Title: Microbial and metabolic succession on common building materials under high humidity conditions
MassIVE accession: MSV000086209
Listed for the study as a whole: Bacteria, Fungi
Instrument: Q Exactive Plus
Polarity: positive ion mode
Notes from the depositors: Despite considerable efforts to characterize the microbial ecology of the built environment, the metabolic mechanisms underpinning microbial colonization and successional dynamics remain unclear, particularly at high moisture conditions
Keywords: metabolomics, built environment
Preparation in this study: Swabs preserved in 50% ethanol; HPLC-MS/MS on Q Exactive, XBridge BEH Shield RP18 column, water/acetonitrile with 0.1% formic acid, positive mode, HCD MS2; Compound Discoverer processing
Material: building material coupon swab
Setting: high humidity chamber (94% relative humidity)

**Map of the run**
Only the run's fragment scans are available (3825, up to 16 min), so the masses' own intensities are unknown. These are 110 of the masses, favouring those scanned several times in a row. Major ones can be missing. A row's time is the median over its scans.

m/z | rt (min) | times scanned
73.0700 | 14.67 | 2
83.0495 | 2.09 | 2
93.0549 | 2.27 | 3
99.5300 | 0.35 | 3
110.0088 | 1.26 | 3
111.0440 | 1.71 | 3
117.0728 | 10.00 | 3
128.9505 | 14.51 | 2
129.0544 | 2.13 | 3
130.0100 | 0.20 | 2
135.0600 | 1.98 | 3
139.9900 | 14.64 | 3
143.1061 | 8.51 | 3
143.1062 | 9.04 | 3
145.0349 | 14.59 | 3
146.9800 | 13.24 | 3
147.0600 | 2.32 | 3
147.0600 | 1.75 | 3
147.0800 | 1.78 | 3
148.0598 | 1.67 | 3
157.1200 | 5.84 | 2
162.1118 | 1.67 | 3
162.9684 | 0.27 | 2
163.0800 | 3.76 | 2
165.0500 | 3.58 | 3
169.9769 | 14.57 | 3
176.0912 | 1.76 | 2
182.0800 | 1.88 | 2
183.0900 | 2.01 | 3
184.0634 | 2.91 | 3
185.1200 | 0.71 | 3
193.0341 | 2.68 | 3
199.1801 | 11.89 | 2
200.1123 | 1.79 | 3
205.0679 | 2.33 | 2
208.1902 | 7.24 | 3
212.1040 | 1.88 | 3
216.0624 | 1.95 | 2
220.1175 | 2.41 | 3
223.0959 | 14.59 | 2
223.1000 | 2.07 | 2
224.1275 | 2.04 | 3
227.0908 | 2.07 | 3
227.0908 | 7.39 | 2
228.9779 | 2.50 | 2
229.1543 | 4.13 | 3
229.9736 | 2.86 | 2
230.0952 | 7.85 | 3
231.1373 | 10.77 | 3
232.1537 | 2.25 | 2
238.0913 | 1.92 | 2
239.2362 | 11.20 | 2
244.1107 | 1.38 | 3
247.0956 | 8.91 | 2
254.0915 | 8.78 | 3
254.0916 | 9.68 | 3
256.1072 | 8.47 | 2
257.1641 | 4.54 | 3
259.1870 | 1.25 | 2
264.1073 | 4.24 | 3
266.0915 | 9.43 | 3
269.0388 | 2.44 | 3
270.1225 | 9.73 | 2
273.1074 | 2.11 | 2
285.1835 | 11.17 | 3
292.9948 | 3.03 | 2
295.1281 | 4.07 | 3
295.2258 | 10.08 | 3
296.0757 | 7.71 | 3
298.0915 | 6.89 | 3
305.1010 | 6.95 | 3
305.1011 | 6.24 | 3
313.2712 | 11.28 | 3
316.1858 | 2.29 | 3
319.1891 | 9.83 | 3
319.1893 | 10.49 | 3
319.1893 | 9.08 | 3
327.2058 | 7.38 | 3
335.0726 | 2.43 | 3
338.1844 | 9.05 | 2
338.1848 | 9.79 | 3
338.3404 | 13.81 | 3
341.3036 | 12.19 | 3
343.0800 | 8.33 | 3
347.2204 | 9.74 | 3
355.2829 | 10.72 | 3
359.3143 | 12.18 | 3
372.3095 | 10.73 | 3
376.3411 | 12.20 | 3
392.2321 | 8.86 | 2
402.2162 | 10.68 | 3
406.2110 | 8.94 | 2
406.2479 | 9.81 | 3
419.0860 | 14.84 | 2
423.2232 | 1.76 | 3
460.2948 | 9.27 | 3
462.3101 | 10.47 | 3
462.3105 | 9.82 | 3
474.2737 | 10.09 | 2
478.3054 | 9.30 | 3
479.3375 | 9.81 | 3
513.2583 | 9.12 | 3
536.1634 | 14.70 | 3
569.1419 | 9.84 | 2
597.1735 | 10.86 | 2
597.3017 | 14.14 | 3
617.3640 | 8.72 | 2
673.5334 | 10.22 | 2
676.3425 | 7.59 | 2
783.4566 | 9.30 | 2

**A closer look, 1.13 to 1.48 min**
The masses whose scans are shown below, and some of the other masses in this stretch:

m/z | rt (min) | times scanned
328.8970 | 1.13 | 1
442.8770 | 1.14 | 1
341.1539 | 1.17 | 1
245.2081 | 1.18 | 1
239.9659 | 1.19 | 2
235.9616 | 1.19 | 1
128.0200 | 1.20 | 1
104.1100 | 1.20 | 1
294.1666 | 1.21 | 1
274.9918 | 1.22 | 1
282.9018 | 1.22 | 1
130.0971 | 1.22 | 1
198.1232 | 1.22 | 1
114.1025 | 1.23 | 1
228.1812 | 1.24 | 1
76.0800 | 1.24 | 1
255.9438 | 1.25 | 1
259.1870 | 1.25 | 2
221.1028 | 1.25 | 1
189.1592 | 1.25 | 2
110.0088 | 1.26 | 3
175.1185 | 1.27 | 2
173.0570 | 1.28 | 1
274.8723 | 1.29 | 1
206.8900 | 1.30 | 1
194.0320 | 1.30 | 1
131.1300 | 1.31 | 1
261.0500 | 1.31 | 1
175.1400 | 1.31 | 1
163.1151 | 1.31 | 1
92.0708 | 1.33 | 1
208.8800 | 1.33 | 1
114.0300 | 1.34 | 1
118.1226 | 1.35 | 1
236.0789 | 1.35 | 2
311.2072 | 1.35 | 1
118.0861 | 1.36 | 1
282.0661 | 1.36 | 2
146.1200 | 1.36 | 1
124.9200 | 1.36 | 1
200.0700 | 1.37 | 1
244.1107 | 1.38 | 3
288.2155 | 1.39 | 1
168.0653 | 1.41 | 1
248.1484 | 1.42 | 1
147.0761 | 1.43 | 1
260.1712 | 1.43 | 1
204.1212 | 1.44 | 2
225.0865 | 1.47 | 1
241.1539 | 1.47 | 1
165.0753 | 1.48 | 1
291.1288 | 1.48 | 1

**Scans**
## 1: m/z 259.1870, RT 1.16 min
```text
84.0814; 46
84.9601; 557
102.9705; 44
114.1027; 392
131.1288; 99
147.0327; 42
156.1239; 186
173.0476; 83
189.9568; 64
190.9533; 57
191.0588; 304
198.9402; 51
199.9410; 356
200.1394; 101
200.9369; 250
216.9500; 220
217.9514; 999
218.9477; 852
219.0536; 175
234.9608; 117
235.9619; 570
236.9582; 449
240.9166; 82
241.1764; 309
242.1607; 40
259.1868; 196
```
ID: Tentative composition C10H23N6O2+. This scan alone may not settle the call. Much of the strong signal is not assigned to this ion.

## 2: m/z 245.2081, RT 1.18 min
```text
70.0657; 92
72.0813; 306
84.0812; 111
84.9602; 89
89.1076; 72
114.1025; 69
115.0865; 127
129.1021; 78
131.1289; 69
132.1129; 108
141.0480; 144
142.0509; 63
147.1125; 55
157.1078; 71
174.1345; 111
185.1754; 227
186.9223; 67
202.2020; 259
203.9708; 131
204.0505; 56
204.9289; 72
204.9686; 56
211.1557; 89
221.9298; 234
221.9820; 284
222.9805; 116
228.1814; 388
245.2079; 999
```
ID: Precursor loses NH3 to 228.1814, HNCO to 202.2020. Fragments with one fitting formula: 174.1345 C6H16N5O+, 157.1078 C6H13N4O+, 132.1129 C5H14N3O+, 131.1289 C5H15N4+, 114.1025 C5H12N3+.

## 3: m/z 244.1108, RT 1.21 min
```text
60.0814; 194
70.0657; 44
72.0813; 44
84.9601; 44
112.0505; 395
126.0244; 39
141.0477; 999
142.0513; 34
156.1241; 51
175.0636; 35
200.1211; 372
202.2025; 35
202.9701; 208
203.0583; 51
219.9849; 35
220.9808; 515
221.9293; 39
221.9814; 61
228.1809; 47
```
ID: [M+H]+ of C10H17N3O2S, probably S-methyl-ergothioneine, CSc1ncc(CC(C(=O)[O-])[N+](C)(C)C)[nH]1. Confidence 0.74. Class: Carboxylic acids and derivatives.
Possible structures for C10H17N3O2S [M+H]+ (probability): S-methyl-ergothioneine, CSc1ncc(CC(C(=O)[O-])[N+](C)(C)C)[nH]1 74%; none of these 26%
Fragment ions: 60.0814: C3H10N+ protonated trimethylamine; 70.0657: C4H8N+; 72.0813: C4H10N+; 112.0505: C4H6N3O+; 141.0477: C6H9N2S+; 200.1211: C9H18N3S+ loss of CO2

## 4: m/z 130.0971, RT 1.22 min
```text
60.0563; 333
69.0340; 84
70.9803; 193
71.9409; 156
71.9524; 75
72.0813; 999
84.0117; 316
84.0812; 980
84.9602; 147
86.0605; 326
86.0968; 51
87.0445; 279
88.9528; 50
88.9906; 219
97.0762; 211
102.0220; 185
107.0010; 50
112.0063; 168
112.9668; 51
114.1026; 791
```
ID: Ion formula C5H12N3O+; adduct and structure open. May be an in-source fragment.

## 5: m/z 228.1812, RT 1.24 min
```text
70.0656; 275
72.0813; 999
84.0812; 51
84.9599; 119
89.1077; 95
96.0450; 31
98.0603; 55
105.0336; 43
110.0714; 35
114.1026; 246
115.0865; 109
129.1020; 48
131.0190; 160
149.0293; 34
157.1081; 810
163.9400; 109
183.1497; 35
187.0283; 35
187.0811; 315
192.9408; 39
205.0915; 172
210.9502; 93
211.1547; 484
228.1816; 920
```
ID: Tentative composition C10H22N5O+. Confidence 0.59.
Fragment ions: 70.0656: C4H8N+; 72.0813: C4H10N+; 84.0812: C5H10N+; 89.1077: C4H13N2+; 98.0603: C5H8NO+; 105.0336: C7H5O+; 114.1026: C5H12N3+; 115.0865: C5H11N2O+; 129.1020: C6H13N2O+ loss of C4H9N3; 157.1081: C6H13N4O+ loss of C4H9N; 211.1547: C10H19N4O+ loss of NH3; 228.1816: C10H22N5O+ (precursor)

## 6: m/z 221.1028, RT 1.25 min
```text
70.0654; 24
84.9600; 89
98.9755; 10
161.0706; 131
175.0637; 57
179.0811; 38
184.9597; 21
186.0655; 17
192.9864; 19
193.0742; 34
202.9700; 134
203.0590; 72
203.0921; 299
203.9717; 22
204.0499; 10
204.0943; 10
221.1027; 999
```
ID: Precursor loses H2O to 203.0921. Fragments with one fitting formula: 70.0654 C4H8N+.

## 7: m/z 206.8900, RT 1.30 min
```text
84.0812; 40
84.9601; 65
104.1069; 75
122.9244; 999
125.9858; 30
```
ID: Likely inorganic or metal-containing ion. Confidence 0.80.

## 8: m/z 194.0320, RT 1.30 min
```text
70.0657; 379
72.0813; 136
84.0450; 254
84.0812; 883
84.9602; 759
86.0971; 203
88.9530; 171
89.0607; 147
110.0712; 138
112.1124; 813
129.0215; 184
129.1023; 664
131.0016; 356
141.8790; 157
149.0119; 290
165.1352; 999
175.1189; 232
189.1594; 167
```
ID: Precursor loses CH3NO to 149.0119. Fragments with one fitting formula: 110.0712 C5H8N3+, 84.0450 C4H6NO+. Often a marker: 84.0450 (glutamate or glutamine fragment); isomers are possible.

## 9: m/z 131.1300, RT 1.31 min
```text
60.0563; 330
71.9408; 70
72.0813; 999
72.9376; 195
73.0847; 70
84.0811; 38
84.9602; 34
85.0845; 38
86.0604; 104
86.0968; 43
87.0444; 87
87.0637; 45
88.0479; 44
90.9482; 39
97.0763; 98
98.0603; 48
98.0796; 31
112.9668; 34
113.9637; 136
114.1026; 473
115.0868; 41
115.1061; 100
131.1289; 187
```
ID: Fragments with one fitting formula: 114.1026 C5H12N3+, 72.0813 C4H10N+.

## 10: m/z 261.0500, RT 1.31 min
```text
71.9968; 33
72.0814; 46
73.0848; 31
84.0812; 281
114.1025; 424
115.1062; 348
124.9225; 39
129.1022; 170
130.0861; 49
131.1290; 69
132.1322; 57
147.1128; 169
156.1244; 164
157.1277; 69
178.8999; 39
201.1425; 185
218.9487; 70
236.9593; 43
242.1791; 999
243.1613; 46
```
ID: No annotation.

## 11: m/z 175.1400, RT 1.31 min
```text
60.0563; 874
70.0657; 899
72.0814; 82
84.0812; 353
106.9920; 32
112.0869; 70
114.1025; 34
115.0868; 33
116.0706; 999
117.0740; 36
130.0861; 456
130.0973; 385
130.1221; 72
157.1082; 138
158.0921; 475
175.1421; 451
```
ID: Not annotated.

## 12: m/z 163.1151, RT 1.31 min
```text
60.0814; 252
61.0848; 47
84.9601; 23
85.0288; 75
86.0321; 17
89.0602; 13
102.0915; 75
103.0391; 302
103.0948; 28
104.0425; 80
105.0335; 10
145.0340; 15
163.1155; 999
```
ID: Ion formula C7H16NO3+; adduct and structure open. The selected precursor is its M+1 isotope peak. Confidence 0.95.

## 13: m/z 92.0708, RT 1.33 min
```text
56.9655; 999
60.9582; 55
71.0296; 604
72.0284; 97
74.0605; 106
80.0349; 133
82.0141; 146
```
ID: Precursor loses H2O to 74.0605. Fragments with one fitting formula: 74.0605 C3H8NO+.

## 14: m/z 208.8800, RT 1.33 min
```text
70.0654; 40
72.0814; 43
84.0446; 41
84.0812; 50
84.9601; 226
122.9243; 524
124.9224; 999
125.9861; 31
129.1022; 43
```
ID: Likely inorganic or metal-containing ion. Confidence 0.80.

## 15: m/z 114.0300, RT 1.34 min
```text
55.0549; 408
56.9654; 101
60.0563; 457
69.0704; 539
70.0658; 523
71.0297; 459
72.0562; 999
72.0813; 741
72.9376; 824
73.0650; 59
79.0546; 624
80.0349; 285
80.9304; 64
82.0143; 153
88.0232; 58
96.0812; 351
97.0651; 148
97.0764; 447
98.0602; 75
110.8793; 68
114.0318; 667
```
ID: Not annotated.

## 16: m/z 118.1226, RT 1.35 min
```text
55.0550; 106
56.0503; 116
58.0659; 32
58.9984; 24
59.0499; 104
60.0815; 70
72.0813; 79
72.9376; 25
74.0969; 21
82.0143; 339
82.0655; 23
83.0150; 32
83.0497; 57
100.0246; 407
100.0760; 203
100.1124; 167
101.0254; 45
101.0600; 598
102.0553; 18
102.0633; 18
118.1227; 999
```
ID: Tentative composition C6H16NO+. This scan alone may not settle the call.

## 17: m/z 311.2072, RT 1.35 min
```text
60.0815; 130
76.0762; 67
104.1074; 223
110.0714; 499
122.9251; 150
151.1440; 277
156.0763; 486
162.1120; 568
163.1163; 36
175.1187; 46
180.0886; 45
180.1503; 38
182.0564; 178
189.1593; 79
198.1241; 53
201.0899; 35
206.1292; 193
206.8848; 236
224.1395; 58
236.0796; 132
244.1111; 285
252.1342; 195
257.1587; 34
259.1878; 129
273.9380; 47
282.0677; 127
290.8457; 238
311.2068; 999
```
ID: Precursor loses C3H9N to 252.1342. Fragments with one fitting formula: 156.0763 C6H10N3O2+, 110.0714 C5H8N3+, 104.1074 C5H14NO+, 76.0762 C3H10NO+. Often a marker: 110.0714 (histidine immonium), 104.1074 (choline); isomers are possible. Tentative formulas, best first: C15H27N4O3+ 0.14.

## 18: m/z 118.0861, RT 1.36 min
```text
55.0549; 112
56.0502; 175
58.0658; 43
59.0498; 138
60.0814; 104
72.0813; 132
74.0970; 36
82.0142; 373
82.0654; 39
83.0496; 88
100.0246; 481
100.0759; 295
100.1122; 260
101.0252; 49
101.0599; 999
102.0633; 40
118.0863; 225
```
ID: Ion formula C5H12NO2+; adduct and structure open. Confidence 1.00.
Fragment ions: 55.0549: C4H7+ loss of CH5NO2; 56.0502: C3H6N+ loss of C2H6O2; 58.0658: C3H8N+ loss of C2H4O2; 59.0498: C3H7O+ loss of C2H5NO; 60.0814: C3H10N+ loss of C2H2O2; 72.0813: C4H10N+ loss of CH2O2; 83.0496: C5H7O+ loss of H2O + NH3; 100.0759: C5H10NO+ loss of H2O; 101.0599: C5H9O2+ loss of NH3; 118.0863: C5H12NO2+ (precursor)

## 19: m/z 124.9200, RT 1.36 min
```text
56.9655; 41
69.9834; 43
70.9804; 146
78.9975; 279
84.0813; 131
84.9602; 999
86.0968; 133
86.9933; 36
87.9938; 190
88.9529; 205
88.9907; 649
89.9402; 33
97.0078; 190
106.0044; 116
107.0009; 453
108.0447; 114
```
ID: No annotation.

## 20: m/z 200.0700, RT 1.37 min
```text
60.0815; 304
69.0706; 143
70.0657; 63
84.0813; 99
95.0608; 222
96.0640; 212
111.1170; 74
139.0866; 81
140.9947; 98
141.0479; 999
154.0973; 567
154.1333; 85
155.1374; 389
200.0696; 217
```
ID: Fragments with one fitting formula: 139.0866 C7H11N2O+, 95.0608 C5H7N2+, 70.0657 C4H8N+, 69.0706 C5H9+, 60.0815 C3H10N+.

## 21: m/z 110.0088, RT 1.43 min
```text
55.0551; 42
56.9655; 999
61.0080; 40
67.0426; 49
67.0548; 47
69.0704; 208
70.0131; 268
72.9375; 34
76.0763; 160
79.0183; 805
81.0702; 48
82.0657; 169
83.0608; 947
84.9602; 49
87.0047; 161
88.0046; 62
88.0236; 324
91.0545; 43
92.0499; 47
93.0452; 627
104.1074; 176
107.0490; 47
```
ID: Unknown.

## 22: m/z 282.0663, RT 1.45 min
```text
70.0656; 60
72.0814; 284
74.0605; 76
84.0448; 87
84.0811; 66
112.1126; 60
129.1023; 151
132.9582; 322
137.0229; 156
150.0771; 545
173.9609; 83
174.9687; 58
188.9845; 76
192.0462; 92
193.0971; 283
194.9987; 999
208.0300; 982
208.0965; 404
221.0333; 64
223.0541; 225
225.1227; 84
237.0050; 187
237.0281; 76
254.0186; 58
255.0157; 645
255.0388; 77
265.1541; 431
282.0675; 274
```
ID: This mass peaks at the same time as that of scan 3, and the two masses fit one molecule, C10H17N3O2S, as [M+H]+ there and [M+K]+ here. [M+K]+ of C10H17N3O2S; best candidate, uncertain: S-methyl-ergothioneine, CSc1ncc(CC(C(=O)[O-])[N+](C)(C)C)[nH]1. This ion alone may not settle the call. Confidence 0.54.
Fragment ions: 70.0656: C4H8N+; 72.0814: C4H10N+; 74.0605: C3H8NO+; 84.0448: C4H6NO+; 84.0811: C5H10N+; 112.1126: C7H14N+; 129.1023: C6H13N2O+; 193.0971: C10H13N2O2+; 194.9987: C6H8KN2OS+ loss of C4H9NO; 208.0300: C7H11KN3S+ loss of C3H6O2; 282.0675: C10H17KN3O2S+ (precursor)

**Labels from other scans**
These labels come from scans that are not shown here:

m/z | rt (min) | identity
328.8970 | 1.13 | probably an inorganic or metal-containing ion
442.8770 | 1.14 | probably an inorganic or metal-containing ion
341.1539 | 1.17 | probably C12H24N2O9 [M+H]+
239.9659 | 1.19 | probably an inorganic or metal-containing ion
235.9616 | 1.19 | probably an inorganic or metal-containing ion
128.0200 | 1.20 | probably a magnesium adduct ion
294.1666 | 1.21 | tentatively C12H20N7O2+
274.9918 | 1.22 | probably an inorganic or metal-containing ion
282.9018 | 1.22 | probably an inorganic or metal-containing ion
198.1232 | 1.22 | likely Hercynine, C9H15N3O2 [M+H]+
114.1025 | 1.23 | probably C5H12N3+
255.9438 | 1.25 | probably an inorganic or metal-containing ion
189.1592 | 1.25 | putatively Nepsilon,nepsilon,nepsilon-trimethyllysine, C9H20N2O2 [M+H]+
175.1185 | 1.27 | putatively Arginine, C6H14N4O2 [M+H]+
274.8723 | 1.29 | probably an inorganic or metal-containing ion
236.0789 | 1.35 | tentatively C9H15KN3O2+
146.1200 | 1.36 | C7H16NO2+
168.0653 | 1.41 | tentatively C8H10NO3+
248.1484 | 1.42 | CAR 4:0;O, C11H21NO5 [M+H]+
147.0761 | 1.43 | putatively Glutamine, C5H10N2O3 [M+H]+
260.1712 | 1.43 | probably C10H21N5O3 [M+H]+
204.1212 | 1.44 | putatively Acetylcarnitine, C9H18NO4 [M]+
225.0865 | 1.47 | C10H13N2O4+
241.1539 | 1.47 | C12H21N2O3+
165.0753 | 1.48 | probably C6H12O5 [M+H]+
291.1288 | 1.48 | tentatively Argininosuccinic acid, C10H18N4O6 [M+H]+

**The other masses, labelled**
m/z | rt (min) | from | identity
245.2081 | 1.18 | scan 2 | no label
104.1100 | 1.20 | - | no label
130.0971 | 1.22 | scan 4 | probably C5H12N3O+
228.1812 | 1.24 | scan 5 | tentatively C10H22N5O+
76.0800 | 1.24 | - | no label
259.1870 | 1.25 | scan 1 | tentatively C10H23N6O2+ (the spectrum may be mixed)
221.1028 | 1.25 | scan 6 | no label
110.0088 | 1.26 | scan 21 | no label
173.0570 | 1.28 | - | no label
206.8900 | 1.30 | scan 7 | probably an inorganic or metal-containing ion
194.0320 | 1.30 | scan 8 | no label
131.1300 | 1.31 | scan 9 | no label
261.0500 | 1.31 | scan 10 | no label
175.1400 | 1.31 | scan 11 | no label
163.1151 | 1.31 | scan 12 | perhaps an isotope peak of C7H16NO3+
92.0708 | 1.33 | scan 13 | no label
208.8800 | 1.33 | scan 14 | probably an inorganic or metal-containing ion
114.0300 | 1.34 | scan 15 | no label
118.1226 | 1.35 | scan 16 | tentatively C6H16NO+
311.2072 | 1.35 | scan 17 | no label
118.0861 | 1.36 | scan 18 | C5H12NO2+
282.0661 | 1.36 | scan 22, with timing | probably [M+K]+ of the molecule that gives 244.1107 (likely S-methyl-ergothioneine)
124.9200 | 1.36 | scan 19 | no label
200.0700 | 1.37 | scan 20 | no label
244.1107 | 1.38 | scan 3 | likely S-methyl-ergothioneine, C10H17N3O2S [M+H]+
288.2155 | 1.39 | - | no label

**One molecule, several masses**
- At 1.38 min, 2 masses probably come from one molecule, likely S-methyl-ergothioneine (C10H17N3O2S): 244.1107 [M+H]+ and 282.0661 [M+K]+.